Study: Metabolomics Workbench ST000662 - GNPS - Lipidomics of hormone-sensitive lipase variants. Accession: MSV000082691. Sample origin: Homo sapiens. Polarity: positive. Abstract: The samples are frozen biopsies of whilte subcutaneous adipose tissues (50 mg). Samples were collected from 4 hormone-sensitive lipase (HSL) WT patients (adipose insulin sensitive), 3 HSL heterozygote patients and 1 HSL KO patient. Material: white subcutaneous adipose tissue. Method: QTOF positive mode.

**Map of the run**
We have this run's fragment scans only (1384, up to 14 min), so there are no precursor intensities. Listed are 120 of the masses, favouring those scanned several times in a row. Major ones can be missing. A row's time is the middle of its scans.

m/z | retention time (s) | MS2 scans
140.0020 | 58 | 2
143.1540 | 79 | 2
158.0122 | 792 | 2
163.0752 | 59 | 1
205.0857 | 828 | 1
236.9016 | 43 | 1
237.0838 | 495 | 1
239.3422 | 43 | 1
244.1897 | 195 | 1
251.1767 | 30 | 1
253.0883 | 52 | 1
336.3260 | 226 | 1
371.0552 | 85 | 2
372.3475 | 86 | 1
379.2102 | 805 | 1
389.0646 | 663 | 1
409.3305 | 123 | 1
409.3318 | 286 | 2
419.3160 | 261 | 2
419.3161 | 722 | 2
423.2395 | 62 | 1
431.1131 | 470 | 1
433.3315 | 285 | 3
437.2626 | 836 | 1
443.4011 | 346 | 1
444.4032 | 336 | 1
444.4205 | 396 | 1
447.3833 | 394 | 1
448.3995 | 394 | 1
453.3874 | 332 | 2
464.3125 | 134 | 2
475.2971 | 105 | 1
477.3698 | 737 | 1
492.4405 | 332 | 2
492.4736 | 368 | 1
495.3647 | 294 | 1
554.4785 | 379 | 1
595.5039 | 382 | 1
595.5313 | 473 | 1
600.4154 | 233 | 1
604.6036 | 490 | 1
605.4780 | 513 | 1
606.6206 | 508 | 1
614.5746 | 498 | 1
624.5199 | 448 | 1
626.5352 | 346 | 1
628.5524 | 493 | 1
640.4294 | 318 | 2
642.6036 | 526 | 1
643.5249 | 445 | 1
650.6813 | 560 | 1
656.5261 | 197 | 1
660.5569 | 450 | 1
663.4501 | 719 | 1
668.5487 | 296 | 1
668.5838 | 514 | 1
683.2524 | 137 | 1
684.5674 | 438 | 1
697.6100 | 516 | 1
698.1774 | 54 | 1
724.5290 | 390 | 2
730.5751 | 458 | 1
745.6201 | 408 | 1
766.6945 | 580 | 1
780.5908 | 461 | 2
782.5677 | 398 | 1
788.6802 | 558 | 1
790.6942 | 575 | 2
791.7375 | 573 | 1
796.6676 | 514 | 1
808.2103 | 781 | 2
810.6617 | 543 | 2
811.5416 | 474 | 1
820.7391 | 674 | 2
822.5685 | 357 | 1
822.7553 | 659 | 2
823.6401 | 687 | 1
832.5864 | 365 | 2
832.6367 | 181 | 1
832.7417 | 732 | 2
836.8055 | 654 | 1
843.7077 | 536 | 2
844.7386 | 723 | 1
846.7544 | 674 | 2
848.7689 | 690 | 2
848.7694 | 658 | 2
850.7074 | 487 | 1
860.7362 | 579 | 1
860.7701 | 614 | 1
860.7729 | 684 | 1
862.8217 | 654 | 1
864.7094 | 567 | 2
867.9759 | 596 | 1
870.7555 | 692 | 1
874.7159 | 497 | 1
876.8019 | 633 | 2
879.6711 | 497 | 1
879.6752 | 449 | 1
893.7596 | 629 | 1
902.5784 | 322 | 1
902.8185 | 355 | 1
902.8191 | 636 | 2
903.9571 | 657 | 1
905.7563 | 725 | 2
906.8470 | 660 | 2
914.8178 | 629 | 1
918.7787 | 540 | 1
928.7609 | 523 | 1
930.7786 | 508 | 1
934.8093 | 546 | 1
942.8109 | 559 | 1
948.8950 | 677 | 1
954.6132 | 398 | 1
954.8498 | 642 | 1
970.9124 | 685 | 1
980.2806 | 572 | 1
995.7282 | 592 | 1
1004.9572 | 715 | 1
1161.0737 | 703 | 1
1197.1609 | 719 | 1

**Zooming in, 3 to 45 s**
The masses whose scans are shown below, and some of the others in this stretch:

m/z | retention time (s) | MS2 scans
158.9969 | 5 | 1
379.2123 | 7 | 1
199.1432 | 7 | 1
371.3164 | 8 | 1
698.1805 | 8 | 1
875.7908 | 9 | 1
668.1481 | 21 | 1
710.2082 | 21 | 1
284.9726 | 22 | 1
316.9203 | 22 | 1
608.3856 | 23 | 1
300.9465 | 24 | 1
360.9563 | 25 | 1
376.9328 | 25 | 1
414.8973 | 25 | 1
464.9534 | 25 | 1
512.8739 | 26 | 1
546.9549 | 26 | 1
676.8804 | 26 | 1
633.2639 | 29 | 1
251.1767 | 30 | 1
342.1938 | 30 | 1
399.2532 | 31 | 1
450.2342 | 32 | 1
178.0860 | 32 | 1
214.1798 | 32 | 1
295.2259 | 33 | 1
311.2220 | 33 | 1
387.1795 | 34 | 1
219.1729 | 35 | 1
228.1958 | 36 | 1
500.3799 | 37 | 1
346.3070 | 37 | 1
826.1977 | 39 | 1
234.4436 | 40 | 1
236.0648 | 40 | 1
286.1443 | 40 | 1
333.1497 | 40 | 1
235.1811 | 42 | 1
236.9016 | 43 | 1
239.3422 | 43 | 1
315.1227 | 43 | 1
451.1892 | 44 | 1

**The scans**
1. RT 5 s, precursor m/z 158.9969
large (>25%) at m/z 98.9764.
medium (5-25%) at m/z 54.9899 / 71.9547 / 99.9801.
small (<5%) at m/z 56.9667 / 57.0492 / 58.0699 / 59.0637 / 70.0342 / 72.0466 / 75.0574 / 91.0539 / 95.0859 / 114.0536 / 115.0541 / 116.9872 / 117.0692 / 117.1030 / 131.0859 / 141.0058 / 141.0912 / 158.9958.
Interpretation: Likely inorganic or metal-containing ion.

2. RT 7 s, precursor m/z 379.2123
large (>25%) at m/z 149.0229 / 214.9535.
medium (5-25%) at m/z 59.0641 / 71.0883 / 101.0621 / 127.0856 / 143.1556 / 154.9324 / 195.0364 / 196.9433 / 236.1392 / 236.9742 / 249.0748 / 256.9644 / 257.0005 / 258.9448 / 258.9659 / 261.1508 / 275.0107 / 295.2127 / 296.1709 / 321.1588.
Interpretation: Ion formula probably C21H31O6+.

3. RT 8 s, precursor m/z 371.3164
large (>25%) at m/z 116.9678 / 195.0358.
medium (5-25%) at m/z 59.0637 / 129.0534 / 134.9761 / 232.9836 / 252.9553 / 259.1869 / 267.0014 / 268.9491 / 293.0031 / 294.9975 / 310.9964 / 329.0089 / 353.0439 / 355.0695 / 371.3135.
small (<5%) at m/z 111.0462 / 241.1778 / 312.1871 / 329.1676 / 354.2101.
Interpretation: Ion formula probably C22H43O4+. This spectrum alone may not be enough to confirm it. Much of the strong signal is not assigned to this ion.

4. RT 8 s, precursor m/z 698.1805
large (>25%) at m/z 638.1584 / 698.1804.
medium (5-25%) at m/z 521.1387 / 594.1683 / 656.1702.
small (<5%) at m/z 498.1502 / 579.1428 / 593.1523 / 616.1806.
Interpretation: Precursor loses C2H2O to 656.1702, C2H4O2 to 638.1584.

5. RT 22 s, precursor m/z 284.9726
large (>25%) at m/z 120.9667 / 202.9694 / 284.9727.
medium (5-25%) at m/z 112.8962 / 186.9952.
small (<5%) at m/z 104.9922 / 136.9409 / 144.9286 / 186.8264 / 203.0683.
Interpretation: Likely inorganic or metal-containing ion.

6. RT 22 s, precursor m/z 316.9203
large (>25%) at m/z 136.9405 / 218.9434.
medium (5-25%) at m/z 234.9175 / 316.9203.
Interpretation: Reads as salt cluster ion (C4H9O8PNaK2+).

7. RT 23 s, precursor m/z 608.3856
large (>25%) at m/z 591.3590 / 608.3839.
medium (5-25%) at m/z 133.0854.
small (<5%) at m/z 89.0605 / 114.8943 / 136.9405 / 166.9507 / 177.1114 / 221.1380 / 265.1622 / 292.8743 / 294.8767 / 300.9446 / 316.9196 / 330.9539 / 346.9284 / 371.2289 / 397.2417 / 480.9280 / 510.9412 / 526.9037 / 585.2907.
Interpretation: [M+NH4]+ of C26H54O14, probably HO-PEG13-OH, OCCOCCOCCOCCOCCOCCOCCOCCOCCOCCOCCOCCOCCO. Class: Organooxygen compounds. This scan alone may not settle the call.
Possible structures for C26H54O14 [M+NH4]+ (probability): HO-PEG13-OH, OCCOCCOCCOCCOCCOCCOCCOCCOCCOCCOCCOCCOCCO 80%; none of these 20%
Annotated peaks: 608.3839: precursor; 591.3590: C26H55O14+ (NH3 lost); 221.1380: C10H21O5+; 177.1114: C8H17O4+; 133.0854: C6H13O3+; 89.0605: C4H9O2+

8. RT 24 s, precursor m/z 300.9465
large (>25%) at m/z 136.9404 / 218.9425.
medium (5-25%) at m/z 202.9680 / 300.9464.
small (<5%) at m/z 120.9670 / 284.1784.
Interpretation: Likely inorganic or metal-containing ion.

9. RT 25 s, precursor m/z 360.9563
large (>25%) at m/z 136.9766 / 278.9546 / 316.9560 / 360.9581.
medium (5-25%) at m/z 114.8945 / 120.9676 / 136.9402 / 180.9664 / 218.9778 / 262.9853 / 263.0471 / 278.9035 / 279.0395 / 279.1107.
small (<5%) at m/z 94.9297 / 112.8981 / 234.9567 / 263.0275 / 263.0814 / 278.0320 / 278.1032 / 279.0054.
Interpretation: Likely inorganic or metal-containing ion.

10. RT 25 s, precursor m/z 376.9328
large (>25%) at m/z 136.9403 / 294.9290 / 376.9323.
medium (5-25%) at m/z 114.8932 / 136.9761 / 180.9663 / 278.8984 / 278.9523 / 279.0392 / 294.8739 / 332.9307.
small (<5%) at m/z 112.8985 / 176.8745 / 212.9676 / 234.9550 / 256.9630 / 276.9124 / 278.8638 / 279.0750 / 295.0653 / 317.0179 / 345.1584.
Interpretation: Likely inorganic or metal-containing ion.

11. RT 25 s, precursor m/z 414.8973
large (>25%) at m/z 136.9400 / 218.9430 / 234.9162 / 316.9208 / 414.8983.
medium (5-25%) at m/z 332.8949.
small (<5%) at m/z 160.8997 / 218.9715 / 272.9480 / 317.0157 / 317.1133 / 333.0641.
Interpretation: Likely inorganic or metal-containing ion.

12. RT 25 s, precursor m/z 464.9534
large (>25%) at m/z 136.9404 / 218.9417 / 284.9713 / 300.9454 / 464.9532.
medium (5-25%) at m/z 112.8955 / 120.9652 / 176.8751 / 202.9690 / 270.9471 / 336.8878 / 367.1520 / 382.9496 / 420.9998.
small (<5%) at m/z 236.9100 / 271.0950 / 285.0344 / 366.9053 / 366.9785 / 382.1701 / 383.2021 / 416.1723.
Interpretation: Likely inorganic or metal-containing ion.

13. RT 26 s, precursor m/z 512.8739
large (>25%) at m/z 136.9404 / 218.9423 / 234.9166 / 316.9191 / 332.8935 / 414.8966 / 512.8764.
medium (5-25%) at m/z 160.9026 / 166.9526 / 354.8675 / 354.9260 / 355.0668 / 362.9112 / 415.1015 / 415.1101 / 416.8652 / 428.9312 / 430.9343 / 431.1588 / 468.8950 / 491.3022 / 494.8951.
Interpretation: Likely inorganic or metal-containing ion.

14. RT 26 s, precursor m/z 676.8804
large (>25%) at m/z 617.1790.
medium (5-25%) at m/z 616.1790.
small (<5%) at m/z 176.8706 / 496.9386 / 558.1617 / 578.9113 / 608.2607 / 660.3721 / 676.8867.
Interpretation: Likely inorganic or metal-containing ion. This scan alone may not settle the call.

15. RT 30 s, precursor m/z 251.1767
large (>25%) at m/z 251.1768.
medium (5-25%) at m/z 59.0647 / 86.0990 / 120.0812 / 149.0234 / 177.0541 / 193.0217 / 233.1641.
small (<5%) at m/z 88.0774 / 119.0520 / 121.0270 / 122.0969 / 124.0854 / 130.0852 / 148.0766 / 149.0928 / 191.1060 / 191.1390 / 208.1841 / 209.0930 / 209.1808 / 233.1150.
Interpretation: The ion is C14H23N2O2+. This scan alone may not settle the call.

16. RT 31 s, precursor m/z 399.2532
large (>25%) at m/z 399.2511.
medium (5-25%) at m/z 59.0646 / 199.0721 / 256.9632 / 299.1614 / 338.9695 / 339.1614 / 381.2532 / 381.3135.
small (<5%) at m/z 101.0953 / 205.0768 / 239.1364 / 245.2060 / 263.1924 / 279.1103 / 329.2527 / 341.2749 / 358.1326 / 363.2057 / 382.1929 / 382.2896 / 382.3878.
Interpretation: Ion formula probably C18H40O7P+. This spectrum alone may not be enough to confirm it.

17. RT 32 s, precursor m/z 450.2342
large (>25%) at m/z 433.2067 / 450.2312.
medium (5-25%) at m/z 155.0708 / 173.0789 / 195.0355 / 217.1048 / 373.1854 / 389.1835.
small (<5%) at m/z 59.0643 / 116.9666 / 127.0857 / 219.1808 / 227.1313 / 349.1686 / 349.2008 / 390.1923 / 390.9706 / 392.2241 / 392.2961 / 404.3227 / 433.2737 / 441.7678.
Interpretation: Precursor loses NH3 to 433.2067.

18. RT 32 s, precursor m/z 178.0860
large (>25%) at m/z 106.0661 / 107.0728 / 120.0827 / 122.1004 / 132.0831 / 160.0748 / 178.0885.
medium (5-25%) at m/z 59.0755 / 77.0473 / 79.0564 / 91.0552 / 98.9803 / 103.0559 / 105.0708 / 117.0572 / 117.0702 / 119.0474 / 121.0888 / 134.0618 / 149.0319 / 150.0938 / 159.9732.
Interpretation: Precursor loses H2O to 160.0748. Low-mass fragments fit 117.0702 C9H9+, 106.0661 C7H8N+, 105.0708 C8H9+, 91.0552 C7H7+.

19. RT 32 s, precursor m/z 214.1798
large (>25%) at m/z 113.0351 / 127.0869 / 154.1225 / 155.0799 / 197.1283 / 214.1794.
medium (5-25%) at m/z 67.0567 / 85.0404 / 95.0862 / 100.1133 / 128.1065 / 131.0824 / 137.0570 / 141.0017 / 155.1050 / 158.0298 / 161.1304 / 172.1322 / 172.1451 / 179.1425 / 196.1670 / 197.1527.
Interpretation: Likely formula C12H23NO2 ([M+H]+, ion C12H24NO2+).

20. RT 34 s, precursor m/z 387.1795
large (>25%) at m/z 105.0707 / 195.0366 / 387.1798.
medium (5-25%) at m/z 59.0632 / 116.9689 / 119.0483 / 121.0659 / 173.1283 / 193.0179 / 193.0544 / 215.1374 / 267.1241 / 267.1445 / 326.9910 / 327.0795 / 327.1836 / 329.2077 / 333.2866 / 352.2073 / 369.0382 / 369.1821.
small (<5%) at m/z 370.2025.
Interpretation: [M+H]+ of C22H26O6; best candidate, uncertain: Cc1ccc(C2OC3COC(c4ccc(C)cc4)OC3C(C(O)CO)O2)cc1.
Possible structures for C22H26O6 [M+H]+ (probability): Cc1ccc(C2OC3COC(c4ccc(C)cc4)OC3C(C(O)CO)O2)cc1 67%; none of these 33%
Annotated peaks: 387.1798: precursor; 267.1241: C14H19O5+; 121.0659: C8H9O+; 119.0483: C8H7O+; 105.0707: C8H9+

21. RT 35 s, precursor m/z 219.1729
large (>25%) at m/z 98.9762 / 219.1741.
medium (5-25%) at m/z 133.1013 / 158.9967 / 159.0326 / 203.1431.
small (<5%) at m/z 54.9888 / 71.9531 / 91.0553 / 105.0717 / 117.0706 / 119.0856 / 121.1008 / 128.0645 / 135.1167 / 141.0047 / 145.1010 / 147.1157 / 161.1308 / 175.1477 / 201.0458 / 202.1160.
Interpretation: The ion is C15H23O+.

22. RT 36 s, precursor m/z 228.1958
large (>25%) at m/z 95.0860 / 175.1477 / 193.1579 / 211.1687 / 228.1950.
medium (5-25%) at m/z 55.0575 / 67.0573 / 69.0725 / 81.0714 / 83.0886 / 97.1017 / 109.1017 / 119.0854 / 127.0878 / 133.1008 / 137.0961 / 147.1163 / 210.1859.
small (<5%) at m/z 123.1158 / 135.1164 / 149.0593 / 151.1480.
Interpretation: The ion is C13H26NO2+. Class: Fatty Acyls.
Annotated peaks: 228.1950: precursor; 211.1687: C13H23O2+ (NH3 lost); 210.1859: C13H24NO+ (H2O lost); 193.1579: C13H21O+ (H2O + NH3 lost); 175.1477: C13H19+ (2 H2O + NH3 lost); 151.1480: C11H19+ (C2H7NO2 lost); 147.1163: C11H15+; 135.1164: C10H15+; 133.1008: C10H13+; 123.1158: C9H15+; 119.0854: C9H11+; 109.1017: C8H13+; 97.1017: C7H13+; 95.0860: C7H11+

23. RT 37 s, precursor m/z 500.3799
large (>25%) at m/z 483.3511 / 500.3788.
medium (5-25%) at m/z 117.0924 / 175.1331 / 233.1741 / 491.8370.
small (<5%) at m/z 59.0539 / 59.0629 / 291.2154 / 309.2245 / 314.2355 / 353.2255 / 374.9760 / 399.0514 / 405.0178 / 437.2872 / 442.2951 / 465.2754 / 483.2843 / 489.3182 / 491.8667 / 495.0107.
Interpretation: Ion formula probably C24H54NO9+. This spectrum alone may not be enough to confirm it.
Possible structures for C24H50O9 [M+NH4]+ (probability): PPG (8), CC(O)COC(C)COC(C)COC(C)COC(C)COC(C)COC(C)COC(C)CO 11%; none of these 89%
Annotated peaks: 500.3788: precursor; 483.3511: C24H51O9+ (NH3 lost); 233.1741: C12H25O4+; 175.1331: C9H19O3+

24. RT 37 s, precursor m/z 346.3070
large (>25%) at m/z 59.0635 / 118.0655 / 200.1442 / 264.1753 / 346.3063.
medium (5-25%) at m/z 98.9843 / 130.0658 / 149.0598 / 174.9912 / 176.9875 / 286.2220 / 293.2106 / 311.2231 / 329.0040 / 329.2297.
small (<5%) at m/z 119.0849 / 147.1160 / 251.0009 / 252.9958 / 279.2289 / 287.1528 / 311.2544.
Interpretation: Low-mass fragments fit 130.0658 C9H8N+, 118.0655 C8H8N+.

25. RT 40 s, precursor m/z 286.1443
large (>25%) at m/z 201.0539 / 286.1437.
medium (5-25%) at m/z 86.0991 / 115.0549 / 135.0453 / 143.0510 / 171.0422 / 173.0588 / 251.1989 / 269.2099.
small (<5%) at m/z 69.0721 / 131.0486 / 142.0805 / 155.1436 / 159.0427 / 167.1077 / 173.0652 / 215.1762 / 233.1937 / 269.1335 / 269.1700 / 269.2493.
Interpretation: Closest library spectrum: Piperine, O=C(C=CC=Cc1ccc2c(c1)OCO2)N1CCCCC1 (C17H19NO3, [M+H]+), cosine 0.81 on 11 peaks; too weak to name it. Formula candidates: C17H20NO3+ 0.81. Top candidate: [M+H]+ of C17H19NO3. If C17H20NO3+: fragments: 201.0539 C12H9O3+, 173.0588 C11H9O2+, 167.1077 C10H15O2+, 135.0453 C8H7O2+, 115.0549 C9H7+.

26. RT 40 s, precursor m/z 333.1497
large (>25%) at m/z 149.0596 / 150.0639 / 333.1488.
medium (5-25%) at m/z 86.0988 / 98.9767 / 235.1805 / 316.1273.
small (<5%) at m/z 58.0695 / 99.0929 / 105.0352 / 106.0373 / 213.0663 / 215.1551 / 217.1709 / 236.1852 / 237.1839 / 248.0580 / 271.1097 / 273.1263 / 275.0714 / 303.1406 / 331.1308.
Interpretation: Formula candidates: C15H21N6OS+ 0.09. Low-mass fragments fit 99.0929 C5H11N2+.

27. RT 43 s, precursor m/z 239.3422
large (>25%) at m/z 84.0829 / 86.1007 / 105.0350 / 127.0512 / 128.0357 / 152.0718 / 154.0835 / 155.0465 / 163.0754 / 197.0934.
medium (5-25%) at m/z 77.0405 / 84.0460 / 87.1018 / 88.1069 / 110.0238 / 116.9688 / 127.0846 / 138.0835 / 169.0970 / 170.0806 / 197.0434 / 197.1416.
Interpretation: Not annotated.

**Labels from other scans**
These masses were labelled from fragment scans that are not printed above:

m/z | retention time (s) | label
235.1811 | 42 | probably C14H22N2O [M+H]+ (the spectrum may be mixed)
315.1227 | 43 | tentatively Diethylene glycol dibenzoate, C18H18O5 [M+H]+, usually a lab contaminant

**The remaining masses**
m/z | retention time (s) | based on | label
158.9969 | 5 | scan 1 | probably an inorganic or metal-containing ion
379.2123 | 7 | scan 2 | tentatively C21H31O6+
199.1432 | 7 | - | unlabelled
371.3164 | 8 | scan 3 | tentatively C22H43O4+ (the spectrum may be mixed)
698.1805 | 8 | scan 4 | unlabelled
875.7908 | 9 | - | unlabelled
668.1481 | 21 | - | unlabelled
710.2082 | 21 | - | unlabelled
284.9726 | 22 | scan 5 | probably an inorganic or metal-containing ion
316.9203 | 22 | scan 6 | probably a salt cluster ion
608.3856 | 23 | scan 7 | likely HO-PEG13-OH, C26H54O14 [M+NH4]+, usually a lab contaminant
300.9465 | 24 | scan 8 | probably an inorganic or metal-containing ion
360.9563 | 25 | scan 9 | probably an inorganic or metal-containing ion
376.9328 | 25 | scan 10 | probably an inorganic or metal-containing ion
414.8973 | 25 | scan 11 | probably an inorganic or metal-containing ion
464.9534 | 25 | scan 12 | probably an inorganic or metal-containing ion
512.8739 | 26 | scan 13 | probably an inorganic or metal-containing ion
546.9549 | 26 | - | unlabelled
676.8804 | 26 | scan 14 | probably an inorganic or metal-containing ion
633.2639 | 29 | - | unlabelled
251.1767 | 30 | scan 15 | probably C14H23N2O2+
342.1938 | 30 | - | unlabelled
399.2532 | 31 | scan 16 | tentatively C18H40O7P+
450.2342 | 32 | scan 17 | unlabelled
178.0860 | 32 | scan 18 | unlabelled
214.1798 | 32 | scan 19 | probably C12H23NO2 [M+H]+
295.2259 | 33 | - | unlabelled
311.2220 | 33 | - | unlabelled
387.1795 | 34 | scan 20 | tentatively Cc1ccc(C2OC3COC(c4ccc(C)cc4)OC3C(C(O)CO)O2)cc1, C22H26O6 [M+H]+
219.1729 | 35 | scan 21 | probably C15H23O+
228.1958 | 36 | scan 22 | C13H26NO2+
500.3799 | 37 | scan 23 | tentatively C24H54NO9+
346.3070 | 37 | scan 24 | unlabelled
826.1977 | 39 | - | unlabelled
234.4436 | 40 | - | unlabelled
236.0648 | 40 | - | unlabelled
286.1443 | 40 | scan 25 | unlabelled
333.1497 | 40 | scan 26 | unlabelled
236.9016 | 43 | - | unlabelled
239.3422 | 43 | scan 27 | unlabelled
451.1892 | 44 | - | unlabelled